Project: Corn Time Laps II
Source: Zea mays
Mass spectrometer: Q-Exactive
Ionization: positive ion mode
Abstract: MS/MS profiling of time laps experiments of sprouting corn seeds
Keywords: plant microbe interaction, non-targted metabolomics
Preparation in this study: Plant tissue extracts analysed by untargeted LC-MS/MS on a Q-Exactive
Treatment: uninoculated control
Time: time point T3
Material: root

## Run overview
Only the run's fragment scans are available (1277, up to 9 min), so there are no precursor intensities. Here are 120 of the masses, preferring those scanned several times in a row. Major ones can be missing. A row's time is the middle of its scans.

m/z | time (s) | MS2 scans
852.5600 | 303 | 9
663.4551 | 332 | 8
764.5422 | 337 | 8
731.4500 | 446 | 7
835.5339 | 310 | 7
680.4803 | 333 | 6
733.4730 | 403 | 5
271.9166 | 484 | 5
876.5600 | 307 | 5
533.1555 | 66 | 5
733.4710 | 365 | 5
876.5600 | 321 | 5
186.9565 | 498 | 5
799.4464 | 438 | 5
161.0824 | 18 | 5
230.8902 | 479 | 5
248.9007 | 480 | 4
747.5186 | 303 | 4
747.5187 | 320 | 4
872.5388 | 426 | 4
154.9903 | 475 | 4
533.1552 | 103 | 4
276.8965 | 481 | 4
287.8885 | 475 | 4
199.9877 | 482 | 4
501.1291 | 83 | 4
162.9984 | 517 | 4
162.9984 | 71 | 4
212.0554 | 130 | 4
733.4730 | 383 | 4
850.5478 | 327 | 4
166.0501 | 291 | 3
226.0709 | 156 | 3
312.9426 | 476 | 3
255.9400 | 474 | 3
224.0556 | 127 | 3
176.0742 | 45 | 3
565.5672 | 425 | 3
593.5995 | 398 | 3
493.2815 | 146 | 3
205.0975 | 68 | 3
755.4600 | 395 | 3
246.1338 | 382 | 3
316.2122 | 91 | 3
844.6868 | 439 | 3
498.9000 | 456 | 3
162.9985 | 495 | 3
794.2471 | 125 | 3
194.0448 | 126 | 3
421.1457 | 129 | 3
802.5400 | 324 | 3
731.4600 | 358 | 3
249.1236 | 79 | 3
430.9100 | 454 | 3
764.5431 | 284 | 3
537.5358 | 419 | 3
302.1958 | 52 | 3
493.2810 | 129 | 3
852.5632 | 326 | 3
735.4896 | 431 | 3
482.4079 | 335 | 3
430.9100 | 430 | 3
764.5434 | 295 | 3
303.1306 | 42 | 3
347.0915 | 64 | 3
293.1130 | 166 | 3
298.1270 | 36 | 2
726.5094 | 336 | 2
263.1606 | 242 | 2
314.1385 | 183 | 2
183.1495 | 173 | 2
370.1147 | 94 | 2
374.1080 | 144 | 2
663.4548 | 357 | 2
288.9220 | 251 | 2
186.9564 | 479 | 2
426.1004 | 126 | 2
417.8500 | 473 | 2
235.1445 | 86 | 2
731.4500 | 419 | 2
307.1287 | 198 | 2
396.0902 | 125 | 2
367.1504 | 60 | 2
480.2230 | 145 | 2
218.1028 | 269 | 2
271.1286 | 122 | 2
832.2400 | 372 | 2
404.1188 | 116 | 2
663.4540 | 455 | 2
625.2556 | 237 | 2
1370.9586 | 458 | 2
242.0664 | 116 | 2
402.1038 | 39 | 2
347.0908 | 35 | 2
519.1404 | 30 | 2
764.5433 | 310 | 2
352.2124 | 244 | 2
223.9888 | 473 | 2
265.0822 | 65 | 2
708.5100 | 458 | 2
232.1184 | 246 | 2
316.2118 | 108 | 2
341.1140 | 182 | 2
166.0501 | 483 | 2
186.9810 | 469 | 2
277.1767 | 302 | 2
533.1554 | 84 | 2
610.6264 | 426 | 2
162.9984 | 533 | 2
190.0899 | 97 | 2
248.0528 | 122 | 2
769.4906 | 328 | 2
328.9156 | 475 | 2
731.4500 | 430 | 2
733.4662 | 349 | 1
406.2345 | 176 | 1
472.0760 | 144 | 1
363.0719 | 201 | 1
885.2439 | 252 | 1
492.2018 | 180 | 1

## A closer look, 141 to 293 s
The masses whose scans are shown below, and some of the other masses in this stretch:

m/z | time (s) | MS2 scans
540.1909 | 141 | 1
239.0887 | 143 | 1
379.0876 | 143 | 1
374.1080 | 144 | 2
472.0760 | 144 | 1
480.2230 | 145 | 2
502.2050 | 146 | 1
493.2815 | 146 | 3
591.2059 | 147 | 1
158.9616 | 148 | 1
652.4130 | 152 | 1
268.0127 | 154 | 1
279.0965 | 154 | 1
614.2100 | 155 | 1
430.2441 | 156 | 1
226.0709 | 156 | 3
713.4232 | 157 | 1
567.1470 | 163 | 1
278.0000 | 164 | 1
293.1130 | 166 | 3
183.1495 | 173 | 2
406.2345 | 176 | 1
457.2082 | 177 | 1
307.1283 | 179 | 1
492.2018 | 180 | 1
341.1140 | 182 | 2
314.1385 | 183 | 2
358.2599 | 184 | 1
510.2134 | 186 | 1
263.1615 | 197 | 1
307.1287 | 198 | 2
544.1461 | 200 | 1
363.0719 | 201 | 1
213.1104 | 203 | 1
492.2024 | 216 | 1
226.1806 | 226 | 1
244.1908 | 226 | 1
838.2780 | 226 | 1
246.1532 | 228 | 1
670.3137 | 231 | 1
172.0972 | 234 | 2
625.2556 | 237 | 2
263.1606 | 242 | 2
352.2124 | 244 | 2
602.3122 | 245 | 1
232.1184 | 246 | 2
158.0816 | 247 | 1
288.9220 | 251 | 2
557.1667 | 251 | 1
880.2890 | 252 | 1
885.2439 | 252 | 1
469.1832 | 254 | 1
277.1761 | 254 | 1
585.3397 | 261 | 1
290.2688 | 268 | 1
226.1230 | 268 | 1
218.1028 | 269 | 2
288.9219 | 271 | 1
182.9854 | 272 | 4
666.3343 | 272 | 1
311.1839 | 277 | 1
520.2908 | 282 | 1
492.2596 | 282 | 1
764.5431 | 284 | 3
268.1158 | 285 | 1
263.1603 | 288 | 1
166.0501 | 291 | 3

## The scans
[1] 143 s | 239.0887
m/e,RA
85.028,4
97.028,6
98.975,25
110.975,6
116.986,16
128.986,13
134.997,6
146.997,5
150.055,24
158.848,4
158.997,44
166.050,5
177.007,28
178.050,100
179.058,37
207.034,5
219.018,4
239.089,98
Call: The ion is C10H16NaO5+. Another ion of the same compound would help confirm this. Some main peaks are unassigned, so the spectrum may be mixed.

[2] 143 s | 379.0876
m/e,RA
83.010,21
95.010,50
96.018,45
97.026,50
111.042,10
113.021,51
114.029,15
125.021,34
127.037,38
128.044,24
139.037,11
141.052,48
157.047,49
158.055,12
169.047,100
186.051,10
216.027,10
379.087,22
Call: No confident formula. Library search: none.

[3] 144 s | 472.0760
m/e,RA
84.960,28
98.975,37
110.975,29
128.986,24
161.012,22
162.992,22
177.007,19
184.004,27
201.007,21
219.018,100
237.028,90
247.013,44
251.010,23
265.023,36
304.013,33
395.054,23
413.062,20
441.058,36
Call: Reads as metal adduct ion.

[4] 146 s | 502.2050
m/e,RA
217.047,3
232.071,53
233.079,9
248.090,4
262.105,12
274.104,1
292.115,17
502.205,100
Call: Ion C24H33NNaO9+, likely [M+Na]+ of C24H33NO9; structure open.
Possible structures for C24H33NO9 [M+Na]+ (probability):
COc1cc(C(NCCO)C(CO)Oc2c(OC)cc(C=CCO)cc2OC)cc(OC)c1O (in silico): 0.20
not listed: 0.80
Peak assignments:
217.047: C10H10NaO4+
232.071: C11H13NaO4+•
233.079: C11H14NaO4+
248.090: C11H15NNaO4+
262.105: C12H17NNaO4+
292.115: C13H19NNaO5+
502.205: precursor

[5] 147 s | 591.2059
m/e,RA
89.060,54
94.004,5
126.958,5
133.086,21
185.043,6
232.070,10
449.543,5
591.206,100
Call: Ion C27H36NaO13+, likely [M+Na]+ of C27H36O13; structure open.
Possible structures for C27H36O13 [M+Na]+ (probability):
Citrusin B, COc1cc(C(O)C(CO)Oc2c(OC)cc(C=CCO)cc2OC)ccc1OC1OC(CO)C(O)C(O)C1O: 0.17
COc1cc(C(O)C(COC2OC(CO)C(O)C(O)C2O)Oc2c(OC)cc(CC=CO)cc2OC)ccc1O: 0.14
Guaiacylglycerol beta-sinapyl ether 7-O-glucoside, COc1cc(C(OC2OC(CO)C(O)C(O)C2O)C(CO)Oc2c(OC)cc(C=CCO)cc2OC)ccc1O: 0.12
not listed: 0.57
Peak assignments:
89.060: C4H9O2+
133.086: C6H13O3+
185.043: C6H10NaO5+
232.070: C11H13NaO4+•
591.206: precursor

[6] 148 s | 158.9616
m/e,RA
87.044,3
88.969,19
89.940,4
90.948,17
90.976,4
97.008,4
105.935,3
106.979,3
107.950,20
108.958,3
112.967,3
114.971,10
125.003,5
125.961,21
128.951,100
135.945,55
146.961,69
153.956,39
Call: Reads as salt cluster ion.

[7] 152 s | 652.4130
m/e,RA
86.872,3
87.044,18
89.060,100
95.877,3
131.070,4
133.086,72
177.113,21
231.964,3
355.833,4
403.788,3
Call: [M+NH4]+ of C28H58O15, probably HO-PEG14-OH, OCCOCCOCCOCCOCCOCCOCCOCCOCCOCCOCCOCCOCCOCCO.
Possible structures for C28H58O15 [M+NH4]+ (probability):
HO-PEG14-OH, OCCOCCOCCOCCOCCOCCOCCOCCOCCOCCOCCOCCOCCOCCO: 0.86
not listed: 0.14
Peak assignments:
87.044: C4H7O2+
89.060: C4H9O2+ from *CCOCCO
131.070: C6H11O3+
133.086: C6H13O3+ from *CCOCCOCCO
177.113: C8H17O4+ from *CCOCCOCCOCCO

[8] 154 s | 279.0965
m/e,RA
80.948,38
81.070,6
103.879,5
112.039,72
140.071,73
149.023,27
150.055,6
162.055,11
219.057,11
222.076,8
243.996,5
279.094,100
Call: Small ions: 140.071 C7H10NO2+, 112.039 C5H6NO2+, 81.070 C6H9+. No confident formula. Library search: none.

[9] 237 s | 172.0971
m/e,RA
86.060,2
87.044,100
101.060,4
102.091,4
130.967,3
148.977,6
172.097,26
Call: The ion is C8H14NO3+. This scan alone may not settle the call.
Peak assignments:
87.044: C4H7O2+
172.097: precursor

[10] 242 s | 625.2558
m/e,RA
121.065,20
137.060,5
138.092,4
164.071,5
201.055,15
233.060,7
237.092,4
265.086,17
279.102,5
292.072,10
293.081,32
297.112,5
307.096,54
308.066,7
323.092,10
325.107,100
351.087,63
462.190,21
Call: Tentatively Grossamide or its isomer, COc1cc(C2Oc3c(OC)cc(C=CC(=O)NCCc4ccc(O)cc4)cc3C2C(=O)NCCc2ccc(O)cc2)ccc1O (C36H36N2O8, [M+H]+).
Possible structures for C36H36N2O8 [M+H]+ (probability):
Grossamide or its isomer, COc1cc(C2Oc3c(OC)cc(C=CC(=O)NCCc4ccc(O)cc4)cc3C2C(=O)NCCc2ccc(O)cc2)ccc1O: 0.50
COc1cc(C=C(Oc2ccc(C=CC(=O)NCCc3ccc(O)cc3)cc2OC)C(=O)NCCc2ccc(O)cc2)ccc1O: 0.03
not listed: 0.47
Peak assignments:
121.065: C8H9O+
137.060: C8H9O2+
138.092: C8H12NO+
164.071: C9H10NO2+
201.055: C12H9O3+
233.060: C16H9O2+
237.092: C16H13O2+
265.086: C17H13O3+
279.102: C18H15O3+
292.072: C18H12O4+•
293.081: C18H13O4+
297.112: C18H17O4+
307.096: C19H15O4+
323.092: C19H15O5+
325.107: C19H17O5+
351.087: C20H15O6+
462.190: C27H28NO6+

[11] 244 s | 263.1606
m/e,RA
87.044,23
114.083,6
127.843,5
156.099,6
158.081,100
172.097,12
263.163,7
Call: Best ion formula, uncertain: C11H23N2O5+.
Possible structures (probability):
NCCOCCOCCNC(=O)CCCC(=O)O as [M+H]+: 0.06
2-(butanoylamino)-5-ethoxy-5-oxopentanoic acid, CCCC(=O)NC(CCC(=O)OCC)C(=O)O as [M+NH4]+: 0.06
not listed: 0.88
Peak assignments:
87.044: C4H7O2+
158.081: C7H12NO3+
172.097: C8H14NO3+
263.163: precursor

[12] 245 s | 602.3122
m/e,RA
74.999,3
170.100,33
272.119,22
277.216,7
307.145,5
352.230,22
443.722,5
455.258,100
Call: Best ion formula, uncertain: C28H48N3O9S+. This scan alone may not settle the call.
Peak assignments:
170.100: C9H16NS+
272.119: C18H14N3+
277.216: C18H29O2+
307.145: C19H19N2O2+
352.230: C20H34NO2S+
455.258: C23H39N2O5S+

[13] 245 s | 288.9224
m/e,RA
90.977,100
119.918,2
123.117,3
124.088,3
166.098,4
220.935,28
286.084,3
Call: Reads as inorganic or metal-containing ion.

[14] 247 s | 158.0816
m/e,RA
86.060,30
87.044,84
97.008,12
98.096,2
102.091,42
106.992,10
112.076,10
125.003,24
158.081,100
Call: Best ion formula, uncertain: C7H12NO3+.
Peak assignments:
86.060: C4H8NO+
87.044: C4H7O2+
102.091: C5H12NO+
112.076: C6H10NO+
158.081: precursor

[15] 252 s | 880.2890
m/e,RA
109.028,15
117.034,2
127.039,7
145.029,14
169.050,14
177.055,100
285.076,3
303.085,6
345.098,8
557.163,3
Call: [M+NH4]+ of C40H46O21; a weak lead is COc1cc(C=CC(=O)OCC2OC(COC(C)=O)(OC3OC(COC(C)=O)C(O)C(OC(C)=O)C3OC(C)=O)C(OC(=O)C=Cc3ccc(O)c(OC)c3)C2O)ccc1O or something close to it. Class: Carboxylic acids and derivatives.
Peak assignments:
109.028: C6H5O2+
127.039: C6H7O3+
145.029: C9H5O2+
169.050: C8H9O4+
177.055: C10H9O3+
345.098: C18H17O7+

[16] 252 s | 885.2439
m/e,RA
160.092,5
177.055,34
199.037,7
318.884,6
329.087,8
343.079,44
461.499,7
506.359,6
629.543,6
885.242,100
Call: Elutes with scan 15, and the two masses fit one molecule, C40H46O21, as [M+NH4]+ there and [M+Na]+ here. [M+Na]+ of C40H46O21; a weak lead is COc1cc(C=CC(=O)OCC2OC(COC(C)=O)(OC3OC(COC(C)=O)C(O)C(OC(C)=O)C3OC(C)=O)C(OC(=O)C=Cc3ccc(O)c(OC)c3)C2O)ccc1O or something close to it. Class: Carboxylic acids and derivatives. This scan alone may not settle the call.
Peak assignments:
177.055: C10H9O3+
199.037: C10H8NaO3+
329.087: C14H17O9+
343.079: C16H16NaO7+
885.242: precursor

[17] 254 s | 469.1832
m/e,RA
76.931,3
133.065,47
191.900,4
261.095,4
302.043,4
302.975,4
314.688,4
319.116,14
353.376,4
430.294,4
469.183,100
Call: Best ion formula, uncertain: C24H30NaO8+.
Possible structures for C24H30O8 [M+Na]+ (probability):
CC=Cc1cc(OC)c(OC(C)C(OC(C)=O)c2cc(OC)c(O)c(OC)c2)c(OC)c1: 0.12
not listed: 0.88
Peak assignments:
133.065: C9H9O+
261.095: C9H18NaO7+
469.183: precursor

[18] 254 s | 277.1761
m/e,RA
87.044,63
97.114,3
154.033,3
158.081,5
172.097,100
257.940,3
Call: Best ion formula, uncertain: C12H25N2O5+.
Peak assignments:
87.044: C4H7O2+
158.081: C7H12NO3+
172.097: C8H14NO3+

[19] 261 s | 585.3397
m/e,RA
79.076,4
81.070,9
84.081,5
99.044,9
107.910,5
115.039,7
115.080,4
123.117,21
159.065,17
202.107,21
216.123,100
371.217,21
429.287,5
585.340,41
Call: Best ion formula, uncertain: C29H49N2O10+.
Peak assignments:
81.070: C6H9+
84.081: C5H10N+
99.044: C5H7O2+
115.039: C5H7O3+
123.117: C9H15+
159.065: C7H11O4+
202.107: C9H16NO4+
216.123: C10H18NO4+
371.217: C18H31N2O6+
585.340: precursor

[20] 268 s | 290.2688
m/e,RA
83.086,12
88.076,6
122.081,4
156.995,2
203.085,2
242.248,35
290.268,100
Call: Ion C16H36NO3+, likely [M+H]+ of C16H35NO3; structure open.
Possible structures for C16H35NO3 [M+H]+ (probability):
N,N-bis(2-hydroxyethyl)dodecan-1-amine oxide, CCCCCCCCCCCC[N+]([O-])(CCO)CCO: 0.46
not listed: 0.54
Peak assignments:
83.086: C6H11+
88.076: C4H10NO+
122.081: C4H12NO3+
242.248: C15H32NO+
290.268: precursor

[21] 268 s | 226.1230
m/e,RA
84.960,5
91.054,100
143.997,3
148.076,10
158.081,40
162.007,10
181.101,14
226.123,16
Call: Best ion formula, uncertain: C15H16NO+.
Possible structures for C15H15NO [M+H]+ (probability):
N-Benzyl-2-phenylacetamide, O=C(Cc1ccccc1)NCc1ccccc1: 0.08
N,N-dibenzylformamide, O=CN(Cc1ccccc1)Cc1ccccc1: 0.03
not listed: 0.89
Peak assignments:
91.054: C7H7+
148.076: C9H10NO+
181.101: C14H13+
226.123: precursor

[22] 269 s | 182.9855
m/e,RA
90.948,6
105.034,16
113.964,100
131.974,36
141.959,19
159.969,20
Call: Reads as inorganic or metal-containing ion.

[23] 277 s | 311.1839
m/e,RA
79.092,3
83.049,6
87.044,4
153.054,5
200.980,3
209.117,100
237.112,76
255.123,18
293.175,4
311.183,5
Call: Ion C17H27O5+, likely [M+H]+ of C17H26O5; structure open.
Peak assignments:
83.049: C5H7O+
153.054: C8H9O3+
209.117: C12H17O3+
237.112: C13H17O4+
255.123: C13H19O5+
311.183: precursor

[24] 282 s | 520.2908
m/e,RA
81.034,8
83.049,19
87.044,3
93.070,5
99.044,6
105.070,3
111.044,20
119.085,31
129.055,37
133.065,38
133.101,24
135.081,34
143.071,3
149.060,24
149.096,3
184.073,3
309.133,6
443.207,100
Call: Ion C28H42NO8+, likely [M+NH4]+ of C28H38O8; structure open.
Peak assignments:
81.034: C5H5O+
83.049: C5H7O+
93.070: C7H9+
99.044: C5H7O2+
111.044: C6H7O2+
119.085: C9H11+
129.055: C6H9O3+
133.065: C9H9O+
133.101: C10H13+
135.081: C9H11O+
149.060: C9H9O2+
309.133: C16H21O6+
443.207: C25H31O7+

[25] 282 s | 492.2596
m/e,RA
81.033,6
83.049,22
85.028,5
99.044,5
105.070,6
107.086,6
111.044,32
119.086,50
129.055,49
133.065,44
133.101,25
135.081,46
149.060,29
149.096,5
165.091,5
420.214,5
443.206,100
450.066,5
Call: Ion C26H38NO8+, likely [M+NH4]+ of C26H34O8; structure open.
Peak assignments:
81.033: C5H5O+
83.049: C5H7O+
85.028: C4H5O2+
99.044: C5H7O2+
105.070: C8H9+
107.086: C8H11+
111.044: C6H7O2+
119.086: C9H11+
129.055: C6H9O3+
133.065: C9H9O+
133.101: C10H13+
135.081: C9H11O+
149.060: C9H9O2+
149.096: C10H13O+
165.091: C10H13O2+
443.206: C25H31O7+

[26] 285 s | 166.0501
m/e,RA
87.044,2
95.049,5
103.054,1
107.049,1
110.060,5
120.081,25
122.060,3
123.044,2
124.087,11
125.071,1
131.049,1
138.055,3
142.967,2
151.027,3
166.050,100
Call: Ion C8H8NO3+, likely [M+H]+ of C8H7NO3; structure open.

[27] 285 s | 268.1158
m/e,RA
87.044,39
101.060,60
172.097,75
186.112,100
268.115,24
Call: Best ion formula, uncertain: C11H19NNaO5+. Another ion of the same compound would help confirm this.
Peak assignments:
87.044: C4H7O2+
101.060: C5H9O2+
172.097: C8H14NO3+
186.112: C9H16NO3+
268.115: precursor

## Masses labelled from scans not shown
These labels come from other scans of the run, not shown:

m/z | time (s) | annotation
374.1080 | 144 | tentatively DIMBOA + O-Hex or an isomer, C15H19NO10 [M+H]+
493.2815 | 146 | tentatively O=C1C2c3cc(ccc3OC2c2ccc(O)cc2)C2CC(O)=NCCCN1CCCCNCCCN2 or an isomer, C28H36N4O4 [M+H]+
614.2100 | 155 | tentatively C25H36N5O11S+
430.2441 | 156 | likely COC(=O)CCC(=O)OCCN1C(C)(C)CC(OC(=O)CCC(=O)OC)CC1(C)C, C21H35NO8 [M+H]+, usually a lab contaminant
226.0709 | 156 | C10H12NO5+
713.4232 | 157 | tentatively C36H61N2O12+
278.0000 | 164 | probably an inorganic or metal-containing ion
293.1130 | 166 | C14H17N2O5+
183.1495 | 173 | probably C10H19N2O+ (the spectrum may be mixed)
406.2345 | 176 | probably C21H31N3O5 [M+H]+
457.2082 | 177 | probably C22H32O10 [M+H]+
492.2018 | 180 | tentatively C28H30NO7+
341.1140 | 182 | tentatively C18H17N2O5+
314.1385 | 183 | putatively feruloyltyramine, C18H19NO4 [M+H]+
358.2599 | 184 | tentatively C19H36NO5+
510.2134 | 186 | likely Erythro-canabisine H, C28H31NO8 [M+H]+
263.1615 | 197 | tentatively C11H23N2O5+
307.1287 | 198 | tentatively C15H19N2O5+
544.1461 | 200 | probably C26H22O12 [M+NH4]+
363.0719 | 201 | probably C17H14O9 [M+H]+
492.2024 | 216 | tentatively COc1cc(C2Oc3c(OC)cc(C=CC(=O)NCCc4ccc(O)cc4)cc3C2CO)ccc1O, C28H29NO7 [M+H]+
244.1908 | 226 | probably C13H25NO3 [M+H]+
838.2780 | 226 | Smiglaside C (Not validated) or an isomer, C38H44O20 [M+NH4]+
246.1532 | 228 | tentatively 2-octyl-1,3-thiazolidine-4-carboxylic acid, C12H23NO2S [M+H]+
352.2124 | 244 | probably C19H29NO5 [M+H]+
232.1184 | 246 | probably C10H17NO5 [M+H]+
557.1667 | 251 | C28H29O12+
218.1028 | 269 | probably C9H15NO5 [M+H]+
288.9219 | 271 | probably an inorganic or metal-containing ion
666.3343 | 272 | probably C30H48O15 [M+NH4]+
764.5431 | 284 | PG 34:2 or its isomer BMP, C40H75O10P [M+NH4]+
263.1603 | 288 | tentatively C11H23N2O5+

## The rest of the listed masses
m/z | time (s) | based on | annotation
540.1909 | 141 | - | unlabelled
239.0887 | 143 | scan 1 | probably C10H16NaO5+ (the spectrum may be mixed)
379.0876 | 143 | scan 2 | unlabelled
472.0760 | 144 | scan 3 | probably a metal adduct ion
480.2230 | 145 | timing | probably [M+H]+ of the molecule that gives 502.2050 (C24H33NO9)
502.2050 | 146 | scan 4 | probably C24H33NO9 [M+Na]+
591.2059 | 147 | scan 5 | probably C27H36O13 [M+Na]+
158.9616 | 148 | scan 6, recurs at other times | probably a salt cluster ion (perhaps background, or a peak's tail)
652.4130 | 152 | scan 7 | likely HO-PEG14-OH, C28H58O15 [M+NH4]+, usually a lab contaminant
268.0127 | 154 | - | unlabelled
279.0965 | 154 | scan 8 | unlabelled
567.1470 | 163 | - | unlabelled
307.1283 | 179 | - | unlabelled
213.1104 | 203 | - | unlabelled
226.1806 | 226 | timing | probably [M+H-H2O]+ of the molecule that gives 244.1908 (C13H25NO3)
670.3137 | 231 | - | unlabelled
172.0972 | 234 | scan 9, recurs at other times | probably C8H14NO3+ (perhaps background, or a peak's tail)
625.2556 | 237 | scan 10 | tentatively Grossamide or its isomer, C36H36N2O8 [M+H]+
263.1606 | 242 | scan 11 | tentatively C11H23N2O5+
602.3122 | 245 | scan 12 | tentatively C28H48N3O9S+
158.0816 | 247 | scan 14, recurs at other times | tentatively C7H12NO3+ (perhaps background, or a peak's tail)
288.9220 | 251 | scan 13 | probably an inorganic or metal-containing ion
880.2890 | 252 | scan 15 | tentatively COc1cc(C=CC(=O)OCC2OC(COC(C)=O)(OC3OC(COC(C)=O)C(O)C(OC(C)=O)C3OC(C)=O)C(OC(=O)C=Cc3ccc(O)c(OC)c3)C2O)ccc1O or an isomer, C40H46O21 [M+NH4]+
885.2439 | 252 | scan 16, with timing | probably [M+Na]+ of the molecule that gives 880.2890 (C40H46O21)
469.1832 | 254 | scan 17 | tentatively C24H30NaO8+
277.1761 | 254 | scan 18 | tentatively C12H25N2O5+
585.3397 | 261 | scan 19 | tentatively C29H49N2O10+
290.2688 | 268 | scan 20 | probably C16H35NO3 [M+H]+
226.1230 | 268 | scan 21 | tentatively C15H16NO+
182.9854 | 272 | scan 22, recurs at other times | probably an inorganic or metal-containing ion (perhaps background, or a peak's tail)
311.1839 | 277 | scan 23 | probably C17H26O5 [M+H]+
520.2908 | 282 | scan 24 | probably C28H38O8 [M+NH4]+
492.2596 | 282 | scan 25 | probably C26H34O8 [M+NH4]+
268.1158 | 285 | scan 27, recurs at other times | tentatively C11H19NNaO5+ (perhaps background, or a peak's tail)
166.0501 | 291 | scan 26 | probably C8H7NO3 [M+H]+

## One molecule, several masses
- At 146 s, 2 masses probably come from one molecule, C24H33NO9: 502.2050 [M+Na]+ and 480.2230 [M+H]+.
- At 226 s, 2 masses probably come from one molecule, C13H25NO3: 244.1908 [M+H]+ and 226.1806 [M+H-H2O]+.
- At 252 s, 2 masses probably come from one molecule, tentatively COc1cc(C=CC(=O)OCC2OC(COC(C)=O)(OC3OC(COC(C)=O)C(O)C(OC(C)=O)C3OC(C)=O)C(OC(=O)C=Cc3ccc(O)c(OC)c3)C2O)ccc1O or an isomer (C40H46O21): 880.2890 [M+NH4]+ and 885.2439 [M+Na]+.